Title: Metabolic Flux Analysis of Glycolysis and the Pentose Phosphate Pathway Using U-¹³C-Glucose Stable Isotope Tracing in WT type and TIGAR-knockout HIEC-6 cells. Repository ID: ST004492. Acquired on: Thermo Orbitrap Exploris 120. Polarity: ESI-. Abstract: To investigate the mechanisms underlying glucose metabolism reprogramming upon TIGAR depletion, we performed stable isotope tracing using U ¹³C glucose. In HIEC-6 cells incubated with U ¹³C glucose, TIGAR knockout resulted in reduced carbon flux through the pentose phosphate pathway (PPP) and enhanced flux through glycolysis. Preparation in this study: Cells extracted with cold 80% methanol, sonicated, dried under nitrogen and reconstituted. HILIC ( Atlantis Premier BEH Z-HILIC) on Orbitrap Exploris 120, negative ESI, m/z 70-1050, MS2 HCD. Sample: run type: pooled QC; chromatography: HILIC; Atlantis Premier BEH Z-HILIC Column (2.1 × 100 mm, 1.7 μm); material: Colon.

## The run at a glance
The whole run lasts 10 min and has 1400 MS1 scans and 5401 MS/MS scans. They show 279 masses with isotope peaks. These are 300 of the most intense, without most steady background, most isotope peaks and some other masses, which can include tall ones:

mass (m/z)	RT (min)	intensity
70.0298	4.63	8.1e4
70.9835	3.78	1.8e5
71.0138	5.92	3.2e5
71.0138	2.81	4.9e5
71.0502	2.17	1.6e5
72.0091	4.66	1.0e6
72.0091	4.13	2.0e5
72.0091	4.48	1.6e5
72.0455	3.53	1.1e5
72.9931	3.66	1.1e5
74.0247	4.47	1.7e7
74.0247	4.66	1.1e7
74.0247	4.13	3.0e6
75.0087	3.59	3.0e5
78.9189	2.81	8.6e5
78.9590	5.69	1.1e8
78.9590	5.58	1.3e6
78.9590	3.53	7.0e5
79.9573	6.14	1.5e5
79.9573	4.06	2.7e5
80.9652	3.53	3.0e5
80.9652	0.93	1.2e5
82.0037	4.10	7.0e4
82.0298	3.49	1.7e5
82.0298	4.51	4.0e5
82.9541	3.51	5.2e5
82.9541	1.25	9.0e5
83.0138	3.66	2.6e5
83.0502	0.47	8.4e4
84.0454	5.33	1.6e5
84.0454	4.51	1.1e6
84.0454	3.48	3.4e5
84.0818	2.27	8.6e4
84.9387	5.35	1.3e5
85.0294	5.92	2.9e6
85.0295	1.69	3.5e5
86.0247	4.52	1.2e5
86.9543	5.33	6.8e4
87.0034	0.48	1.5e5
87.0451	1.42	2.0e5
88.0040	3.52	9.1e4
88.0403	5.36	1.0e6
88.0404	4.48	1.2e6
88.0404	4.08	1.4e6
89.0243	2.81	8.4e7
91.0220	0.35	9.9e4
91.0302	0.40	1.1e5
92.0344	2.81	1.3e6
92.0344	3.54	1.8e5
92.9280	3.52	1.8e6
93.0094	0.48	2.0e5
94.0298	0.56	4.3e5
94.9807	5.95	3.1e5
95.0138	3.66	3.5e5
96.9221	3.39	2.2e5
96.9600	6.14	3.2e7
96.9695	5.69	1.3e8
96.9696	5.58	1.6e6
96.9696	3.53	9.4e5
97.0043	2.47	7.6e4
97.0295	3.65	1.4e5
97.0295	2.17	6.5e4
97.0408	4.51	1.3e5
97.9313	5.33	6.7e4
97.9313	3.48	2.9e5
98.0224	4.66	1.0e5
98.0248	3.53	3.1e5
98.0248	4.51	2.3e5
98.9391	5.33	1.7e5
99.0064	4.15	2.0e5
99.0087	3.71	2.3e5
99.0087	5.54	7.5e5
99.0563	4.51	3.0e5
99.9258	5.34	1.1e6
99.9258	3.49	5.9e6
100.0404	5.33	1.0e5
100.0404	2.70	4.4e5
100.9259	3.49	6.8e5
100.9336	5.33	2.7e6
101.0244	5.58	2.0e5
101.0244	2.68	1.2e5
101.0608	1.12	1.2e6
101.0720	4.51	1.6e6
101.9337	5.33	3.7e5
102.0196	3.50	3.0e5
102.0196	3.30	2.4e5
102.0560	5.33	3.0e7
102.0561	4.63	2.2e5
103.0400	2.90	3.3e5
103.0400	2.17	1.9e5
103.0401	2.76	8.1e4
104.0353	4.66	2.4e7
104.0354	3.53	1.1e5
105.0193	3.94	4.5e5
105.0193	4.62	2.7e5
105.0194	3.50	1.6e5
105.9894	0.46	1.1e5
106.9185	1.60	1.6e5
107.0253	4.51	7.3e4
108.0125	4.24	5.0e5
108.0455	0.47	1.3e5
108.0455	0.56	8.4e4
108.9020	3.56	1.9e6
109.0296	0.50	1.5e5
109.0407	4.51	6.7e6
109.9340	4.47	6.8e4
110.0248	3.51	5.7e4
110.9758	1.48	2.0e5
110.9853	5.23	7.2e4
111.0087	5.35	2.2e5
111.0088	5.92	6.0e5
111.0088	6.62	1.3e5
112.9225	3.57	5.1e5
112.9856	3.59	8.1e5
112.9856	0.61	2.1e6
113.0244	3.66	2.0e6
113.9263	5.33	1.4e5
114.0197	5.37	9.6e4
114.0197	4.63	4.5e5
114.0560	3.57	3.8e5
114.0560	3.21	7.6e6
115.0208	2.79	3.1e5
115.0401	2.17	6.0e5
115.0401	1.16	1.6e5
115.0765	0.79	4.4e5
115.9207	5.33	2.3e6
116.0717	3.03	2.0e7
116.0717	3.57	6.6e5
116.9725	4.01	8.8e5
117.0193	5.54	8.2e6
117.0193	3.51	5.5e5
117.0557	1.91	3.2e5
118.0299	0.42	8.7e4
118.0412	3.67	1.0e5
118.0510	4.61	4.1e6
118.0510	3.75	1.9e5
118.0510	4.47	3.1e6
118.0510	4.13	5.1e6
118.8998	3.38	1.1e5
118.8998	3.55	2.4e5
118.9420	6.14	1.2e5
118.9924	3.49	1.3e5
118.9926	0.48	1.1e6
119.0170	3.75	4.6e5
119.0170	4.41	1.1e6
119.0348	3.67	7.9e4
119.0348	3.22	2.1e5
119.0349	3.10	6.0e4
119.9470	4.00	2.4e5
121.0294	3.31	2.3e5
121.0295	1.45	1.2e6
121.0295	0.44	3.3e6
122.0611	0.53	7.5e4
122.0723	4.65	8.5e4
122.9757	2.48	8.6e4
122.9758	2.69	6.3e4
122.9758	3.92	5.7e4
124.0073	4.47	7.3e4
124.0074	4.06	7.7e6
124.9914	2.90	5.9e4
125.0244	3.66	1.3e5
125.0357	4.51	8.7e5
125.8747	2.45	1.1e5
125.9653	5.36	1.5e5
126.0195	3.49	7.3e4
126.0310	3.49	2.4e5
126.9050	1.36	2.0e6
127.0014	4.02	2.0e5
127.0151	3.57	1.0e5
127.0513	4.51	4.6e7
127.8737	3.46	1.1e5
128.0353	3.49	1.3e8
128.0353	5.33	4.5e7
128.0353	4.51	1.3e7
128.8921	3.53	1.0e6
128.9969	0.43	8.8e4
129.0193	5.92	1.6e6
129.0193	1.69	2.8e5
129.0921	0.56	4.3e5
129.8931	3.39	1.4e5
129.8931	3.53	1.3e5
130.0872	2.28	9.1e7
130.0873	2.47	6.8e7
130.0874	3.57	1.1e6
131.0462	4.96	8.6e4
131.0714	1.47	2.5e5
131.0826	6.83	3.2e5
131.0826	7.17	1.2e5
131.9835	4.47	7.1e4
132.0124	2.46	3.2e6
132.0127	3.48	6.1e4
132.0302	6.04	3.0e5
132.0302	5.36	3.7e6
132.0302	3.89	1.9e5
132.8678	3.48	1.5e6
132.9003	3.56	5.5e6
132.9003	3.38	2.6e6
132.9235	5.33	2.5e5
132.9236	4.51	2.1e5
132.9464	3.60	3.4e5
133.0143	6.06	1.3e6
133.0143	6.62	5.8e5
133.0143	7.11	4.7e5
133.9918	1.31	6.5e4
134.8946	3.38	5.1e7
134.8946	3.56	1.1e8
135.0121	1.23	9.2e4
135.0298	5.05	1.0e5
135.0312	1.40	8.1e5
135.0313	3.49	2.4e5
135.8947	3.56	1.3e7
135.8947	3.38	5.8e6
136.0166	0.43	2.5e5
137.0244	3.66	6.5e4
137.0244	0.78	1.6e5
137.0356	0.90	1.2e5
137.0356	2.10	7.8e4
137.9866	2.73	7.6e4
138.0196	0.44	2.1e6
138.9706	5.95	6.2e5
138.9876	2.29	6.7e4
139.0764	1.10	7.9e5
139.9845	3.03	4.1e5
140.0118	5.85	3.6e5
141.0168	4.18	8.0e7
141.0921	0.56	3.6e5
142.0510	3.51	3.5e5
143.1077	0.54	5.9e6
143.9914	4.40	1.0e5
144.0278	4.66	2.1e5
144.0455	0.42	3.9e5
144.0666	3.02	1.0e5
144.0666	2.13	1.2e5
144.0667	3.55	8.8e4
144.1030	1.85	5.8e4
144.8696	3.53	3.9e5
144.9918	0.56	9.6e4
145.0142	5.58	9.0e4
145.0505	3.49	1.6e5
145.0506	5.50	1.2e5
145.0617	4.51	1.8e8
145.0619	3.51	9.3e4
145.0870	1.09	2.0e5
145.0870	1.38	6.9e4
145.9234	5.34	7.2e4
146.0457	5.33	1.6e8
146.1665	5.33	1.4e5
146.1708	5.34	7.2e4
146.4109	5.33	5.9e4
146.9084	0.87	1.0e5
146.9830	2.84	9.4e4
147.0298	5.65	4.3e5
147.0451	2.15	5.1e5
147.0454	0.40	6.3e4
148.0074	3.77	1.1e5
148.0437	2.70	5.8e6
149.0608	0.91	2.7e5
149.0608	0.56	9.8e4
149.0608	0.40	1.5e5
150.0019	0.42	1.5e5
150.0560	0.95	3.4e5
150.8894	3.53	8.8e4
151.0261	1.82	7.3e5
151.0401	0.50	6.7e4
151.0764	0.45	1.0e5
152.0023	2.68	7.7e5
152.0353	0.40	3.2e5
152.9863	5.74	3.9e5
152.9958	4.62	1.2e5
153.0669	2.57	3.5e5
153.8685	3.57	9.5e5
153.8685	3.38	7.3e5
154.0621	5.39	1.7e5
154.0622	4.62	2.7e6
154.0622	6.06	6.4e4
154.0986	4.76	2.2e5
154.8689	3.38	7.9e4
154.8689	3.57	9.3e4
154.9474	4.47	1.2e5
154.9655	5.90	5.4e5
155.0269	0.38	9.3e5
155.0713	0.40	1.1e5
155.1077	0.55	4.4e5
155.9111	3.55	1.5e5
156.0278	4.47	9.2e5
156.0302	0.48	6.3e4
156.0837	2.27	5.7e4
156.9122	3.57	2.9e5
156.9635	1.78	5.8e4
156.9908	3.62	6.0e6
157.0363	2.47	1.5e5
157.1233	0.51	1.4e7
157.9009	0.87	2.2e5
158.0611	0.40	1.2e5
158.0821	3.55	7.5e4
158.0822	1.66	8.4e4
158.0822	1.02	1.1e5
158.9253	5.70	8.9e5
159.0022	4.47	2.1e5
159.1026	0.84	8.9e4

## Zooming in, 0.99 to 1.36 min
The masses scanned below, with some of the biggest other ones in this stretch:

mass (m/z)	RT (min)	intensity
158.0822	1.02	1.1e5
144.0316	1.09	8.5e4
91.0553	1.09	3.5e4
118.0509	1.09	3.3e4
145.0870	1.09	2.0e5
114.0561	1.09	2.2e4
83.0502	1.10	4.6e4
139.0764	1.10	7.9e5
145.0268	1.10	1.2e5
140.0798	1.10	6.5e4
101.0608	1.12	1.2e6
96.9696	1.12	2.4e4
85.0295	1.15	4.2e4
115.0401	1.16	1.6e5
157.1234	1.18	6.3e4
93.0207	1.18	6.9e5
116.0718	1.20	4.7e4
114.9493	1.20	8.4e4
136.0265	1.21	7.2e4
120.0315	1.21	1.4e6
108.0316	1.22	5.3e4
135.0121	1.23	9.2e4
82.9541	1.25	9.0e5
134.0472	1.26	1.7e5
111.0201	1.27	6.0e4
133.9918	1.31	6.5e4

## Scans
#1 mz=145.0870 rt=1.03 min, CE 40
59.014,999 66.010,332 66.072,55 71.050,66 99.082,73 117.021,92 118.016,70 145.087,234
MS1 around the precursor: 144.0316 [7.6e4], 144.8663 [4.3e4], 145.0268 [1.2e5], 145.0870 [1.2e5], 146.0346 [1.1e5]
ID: Assigned product ions: 99.082 C6H11O-, 71.050 C4H7O-, 59.014 C2H3O2-. Ion formula C7H13O3-; adduct and structure open.

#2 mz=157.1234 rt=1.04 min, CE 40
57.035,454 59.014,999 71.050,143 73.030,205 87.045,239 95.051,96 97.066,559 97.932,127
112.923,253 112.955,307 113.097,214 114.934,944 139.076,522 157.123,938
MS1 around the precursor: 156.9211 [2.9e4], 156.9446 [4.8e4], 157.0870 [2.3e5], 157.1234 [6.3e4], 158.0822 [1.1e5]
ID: Ion C9H17O2-, likely [M-H]- of C9H18O2; structure open.
Structure candidates for C9H18O2 [M-H]-, most likely first: Heptyl acetate, CCCCCCCOC(C)=O 11%; Ethyl heptanoate, CCCCCCC(=O)OCC 10%; Methyl n-octanoate, CCCCCCCC(=O)OC 8%; Hexyl propionate, CCCCCCOC(=O)CC 4%; none of these 67%

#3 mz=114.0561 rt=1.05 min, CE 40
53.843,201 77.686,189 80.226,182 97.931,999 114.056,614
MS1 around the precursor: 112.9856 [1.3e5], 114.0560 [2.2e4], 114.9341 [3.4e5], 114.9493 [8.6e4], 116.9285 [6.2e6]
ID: Ion formula probably C5H8NO2-. A better scan would help confirm this. Some main peaks are unassigned, so the spectrum may be mixed.

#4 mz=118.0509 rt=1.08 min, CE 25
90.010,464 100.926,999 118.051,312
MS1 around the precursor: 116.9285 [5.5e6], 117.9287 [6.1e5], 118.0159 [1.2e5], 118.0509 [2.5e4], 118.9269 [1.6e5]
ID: Ion C4H8NO3-, likely [M-H]- of C4H9NO3; structure open. The spectrum may be mixed.

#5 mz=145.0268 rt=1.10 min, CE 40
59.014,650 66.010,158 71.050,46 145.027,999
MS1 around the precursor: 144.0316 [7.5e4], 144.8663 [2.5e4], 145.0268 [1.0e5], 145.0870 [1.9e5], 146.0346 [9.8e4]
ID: Ion formula probably C5HN6-. A better scan would help confirm this. The spectrum may be mixed.

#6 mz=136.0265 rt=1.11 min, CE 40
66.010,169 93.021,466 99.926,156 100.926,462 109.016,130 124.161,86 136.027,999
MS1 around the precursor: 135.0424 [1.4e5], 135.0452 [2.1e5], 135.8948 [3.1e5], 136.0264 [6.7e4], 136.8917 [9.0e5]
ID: Ion C4H2N5O-, likely [M-H]- of C4H3N5O; structure open.

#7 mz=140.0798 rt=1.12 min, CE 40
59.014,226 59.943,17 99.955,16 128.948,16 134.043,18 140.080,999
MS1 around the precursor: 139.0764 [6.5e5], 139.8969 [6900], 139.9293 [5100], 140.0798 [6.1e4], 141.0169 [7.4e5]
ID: Ion formula C8H11O2-; adduct and structure open. The selected precursor is its M+1 isotope peak.

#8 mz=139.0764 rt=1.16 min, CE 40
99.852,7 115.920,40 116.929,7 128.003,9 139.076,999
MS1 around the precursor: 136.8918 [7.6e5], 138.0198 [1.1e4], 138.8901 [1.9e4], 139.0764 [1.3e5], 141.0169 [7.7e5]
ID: Ion formula C8H11O2-; adduct and structure open.

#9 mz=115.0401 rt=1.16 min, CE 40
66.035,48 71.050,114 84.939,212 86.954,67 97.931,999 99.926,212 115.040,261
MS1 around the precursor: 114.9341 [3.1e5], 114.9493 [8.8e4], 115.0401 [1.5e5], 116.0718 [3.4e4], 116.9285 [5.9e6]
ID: Ion C5H7O3-, likely [M-H]- of C5H8O3; structure open. The spectrum may be mixed.

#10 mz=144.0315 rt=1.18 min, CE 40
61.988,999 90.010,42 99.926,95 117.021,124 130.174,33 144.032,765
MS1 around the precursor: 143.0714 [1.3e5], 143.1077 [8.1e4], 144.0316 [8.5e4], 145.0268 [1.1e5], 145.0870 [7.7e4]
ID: Ion formula probably C6H2N5-. Some main peaks are unassigned, so the spectrum may be mixed.

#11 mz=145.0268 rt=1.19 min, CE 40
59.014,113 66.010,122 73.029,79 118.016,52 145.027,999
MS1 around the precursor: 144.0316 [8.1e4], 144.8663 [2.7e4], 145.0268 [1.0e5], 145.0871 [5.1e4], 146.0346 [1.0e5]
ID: Ion formula probably C5HN6-. A better scan would help confirm this. The spectrum may be mixed.

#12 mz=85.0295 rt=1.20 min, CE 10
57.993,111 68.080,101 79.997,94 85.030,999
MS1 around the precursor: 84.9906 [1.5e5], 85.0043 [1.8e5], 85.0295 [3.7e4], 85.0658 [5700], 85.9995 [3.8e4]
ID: Ion formula probably C4H5O2-. The spectrum may be mixed.

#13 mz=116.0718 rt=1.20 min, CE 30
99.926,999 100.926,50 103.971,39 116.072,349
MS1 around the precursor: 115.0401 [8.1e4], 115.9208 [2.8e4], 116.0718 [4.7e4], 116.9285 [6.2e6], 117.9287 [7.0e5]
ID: Ion formula probably C5H10NO2-. Some main peaks are unassigned, so the spectrum may be mixed. The spectrum may be mixed.

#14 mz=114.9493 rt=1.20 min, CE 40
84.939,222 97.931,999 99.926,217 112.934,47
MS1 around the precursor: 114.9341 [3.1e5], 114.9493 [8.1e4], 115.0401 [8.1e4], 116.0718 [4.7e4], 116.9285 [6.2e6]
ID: Likely inorganic or metal-containing ion. The spectrum may be mixed.

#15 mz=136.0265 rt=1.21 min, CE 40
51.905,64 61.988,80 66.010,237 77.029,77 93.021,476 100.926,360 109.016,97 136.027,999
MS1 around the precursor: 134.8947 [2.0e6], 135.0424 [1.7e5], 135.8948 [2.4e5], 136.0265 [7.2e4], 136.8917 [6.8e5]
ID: Ion formula C4H2N5O-; adduct and structure open.

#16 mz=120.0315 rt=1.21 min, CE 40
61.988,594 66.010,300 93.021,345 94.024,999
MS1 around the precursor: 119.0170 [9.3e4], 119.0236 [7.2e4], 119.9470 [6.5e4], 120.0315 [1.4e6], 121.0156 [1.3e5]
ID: Ion formula probably C4H2N5-. A better scan would help confirm this. Some main peaks are unassigned, so the spectrum may be mixed.

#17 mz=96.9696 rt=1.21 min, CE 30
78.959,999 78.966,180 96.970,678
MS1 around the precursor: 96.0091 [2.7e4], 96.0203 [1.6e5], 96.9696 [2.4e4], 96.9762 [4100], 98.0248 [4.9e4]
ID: Ion formula H2O4P-; adduct and structure open. Possibly formed in the source.

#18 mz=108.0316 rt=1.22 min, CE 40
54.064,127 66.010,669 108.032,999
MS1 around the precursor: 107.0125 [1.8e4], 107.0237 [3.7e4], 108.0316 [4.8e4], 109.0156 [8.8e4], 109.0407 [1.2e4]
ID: Ion formula C3H2N5-; adduct and structure open. Possibly formed in the source.

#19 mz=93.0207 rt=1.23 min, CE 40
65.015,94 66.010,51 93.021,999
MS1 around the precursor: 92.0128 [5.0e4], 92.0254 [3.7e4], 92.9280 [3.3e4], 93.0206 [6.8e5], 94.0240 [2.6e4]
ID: Ion C3HN4-, likely [M-H]- of C3H2N4; structure open.

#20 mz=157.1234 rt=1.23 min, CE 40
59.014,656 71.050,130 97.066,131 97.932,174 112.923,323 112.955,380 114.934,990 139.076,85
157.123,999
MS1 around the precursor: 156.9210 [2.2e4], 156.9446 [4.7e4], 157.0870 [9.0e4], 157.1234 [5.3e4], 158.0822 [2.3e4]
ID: Fragment formulas: 97.066 C6H9O-, 71.050 C4H7O-, 59.014 C2H3O2-. Ion C9H17O2-, likely [M-H]- of C9H18O2; structure open. The spectrum may be mixed.

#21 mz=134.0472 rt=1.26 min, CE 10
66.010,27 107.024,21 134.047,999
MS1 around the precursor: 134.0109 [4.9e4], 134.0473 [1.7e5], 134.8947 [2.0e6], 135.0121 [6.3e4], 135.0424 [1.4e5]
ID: Ion formula C5H4N5-; adduct and structure open.

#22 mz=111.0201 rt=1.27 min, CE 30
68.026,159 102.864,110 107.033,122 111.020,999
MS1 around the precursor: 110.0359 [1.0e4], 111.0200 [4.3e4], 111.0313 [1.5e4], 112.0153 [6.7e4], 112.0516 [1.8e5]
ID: Ion formula probably C4H3N2O2-.

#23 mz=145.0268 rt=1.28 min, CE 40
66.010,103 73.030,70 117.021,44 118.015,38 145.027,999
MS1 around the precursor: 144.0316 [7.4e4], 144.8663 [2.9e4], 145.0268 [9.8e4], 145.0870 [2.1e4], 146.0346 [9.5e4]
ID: Ion formula probably C5HN6-. The spectrum may be mixed.

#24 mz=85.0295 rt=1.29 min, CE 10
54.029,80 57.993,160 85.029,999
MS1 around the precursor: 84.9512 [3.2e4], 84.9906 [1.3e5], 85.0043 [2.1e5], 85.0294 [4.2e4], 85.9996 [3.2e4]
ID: Ion formula C4H5O2-; adduct and structure open. Possibly formed in the source. The spectrum may be mixed.

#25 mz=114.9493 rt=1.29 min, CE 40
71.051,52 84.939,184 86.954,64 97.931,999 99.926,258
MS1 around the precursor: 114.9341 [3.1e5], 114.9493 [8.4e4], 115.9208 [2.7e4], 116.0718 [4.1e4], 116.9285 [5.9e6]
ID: Likely inorganic or metal-containing ion. The spectrum may be mixed.

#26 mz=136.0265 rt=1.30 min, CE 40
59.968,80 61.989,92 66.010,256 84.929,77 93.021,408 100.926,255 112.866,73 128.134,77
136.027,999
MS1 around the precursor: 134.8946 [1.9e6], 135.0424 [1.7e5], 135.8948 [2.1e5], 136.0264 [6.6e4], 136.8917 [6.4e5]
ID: Ion formula C4H2N5O-; adduct and structure open. A better scan would help confirm this. The spectrum may be mixed.

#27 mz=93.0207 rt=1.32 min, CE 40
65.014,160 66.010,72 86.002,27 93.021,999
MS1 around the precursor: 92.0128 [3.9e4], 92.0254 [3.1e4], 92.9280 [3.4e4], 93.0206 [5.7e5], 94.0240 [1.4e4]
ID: Ion C3HN4-, likely [M-H]- of C3H2N4; structure open.

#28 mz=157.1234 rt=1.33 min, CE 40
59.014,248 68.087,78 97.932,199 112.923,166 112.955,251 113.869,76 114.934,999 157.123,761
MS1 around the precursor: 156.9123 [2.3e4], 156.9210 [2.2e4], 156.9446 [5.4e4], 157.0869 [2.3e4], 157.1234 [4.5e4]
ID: Ion C9H17O2-, likely [M-H]- of C9H18O2; structure open. The spectrum may be mixed.

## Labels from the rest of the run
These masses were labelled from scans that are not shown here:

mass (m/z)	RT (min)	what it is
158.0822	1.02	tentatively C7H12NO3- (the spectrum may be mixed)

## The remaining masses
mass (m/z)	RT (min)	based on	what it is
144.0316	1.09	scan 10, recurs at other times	tentatively C6H2N5- (the spectrum may be mixed) (perhaps background, or a peak's tail)
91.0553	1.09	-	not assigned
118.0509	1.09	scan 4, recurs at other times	probably C4H9NO3 [M-H]- (the spectrum may be mixed) (perhaps background, or a peak's tail)
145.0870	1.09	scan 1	C7H13O3-
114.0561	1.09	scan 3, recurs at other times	tentatively C5H8NO2- (the spectrum may be mixed) (perhaps background, or a peak's tail)
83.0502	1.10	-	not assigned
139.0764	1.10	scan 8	probably C8H11O2-
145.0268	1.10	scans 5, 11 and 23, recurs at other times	tentatively C5HN6- (the spectrum may be mixed) (perhaps background, or a peak's tail)
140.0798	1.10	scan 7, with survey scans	probably an isotope peak of 139.0764
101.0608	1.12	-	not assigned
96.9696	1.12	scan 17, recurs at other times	probably H2O4P- (perhaps background, or a peak's tail)
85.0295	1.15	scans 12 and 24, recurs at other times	tentatively C4H5O2- (the spectrum may be mixed) (perhaps background, or a peak's tail)
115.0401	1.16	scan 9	probably C5H8O3 [M-H]- (the spectrum may be mixed)
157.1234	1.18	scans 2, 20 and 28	probably C9H18O2 [M-H]-
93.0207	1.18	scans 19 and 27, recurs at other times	probably C3H2N4 [M-H]- (perhaps background, or a peak's tail)
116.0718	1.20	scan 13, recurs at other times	tentatively C5H10NO2- (the spectrum may be mixed) (perhaps background, or a peak's tail)
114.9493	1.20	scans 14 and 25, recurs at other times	probably an inorganic or metal-containing ion (perhaps background, or a peak's tail)
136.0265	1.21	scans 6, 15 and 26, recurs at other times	probably C4H3N5O [M-H]- (perhaps background, or a peak's tail)
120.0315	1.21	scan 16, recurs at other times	tentatively C4H2N5- (the spectrum may be mixed) (perhaps background, or a peak's tail)
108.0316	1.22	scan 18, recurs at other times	probably C3H2N5- (perhaps background, or a peak's tail)
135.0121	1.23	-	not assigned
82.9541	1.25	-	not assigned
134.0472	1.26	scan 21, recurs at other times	C5H4N5- (perhaps background, or a peak's tail)
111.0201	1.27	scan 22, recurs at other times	tentatively C4H3N2O2- (perhaps background, or a peak's tail)
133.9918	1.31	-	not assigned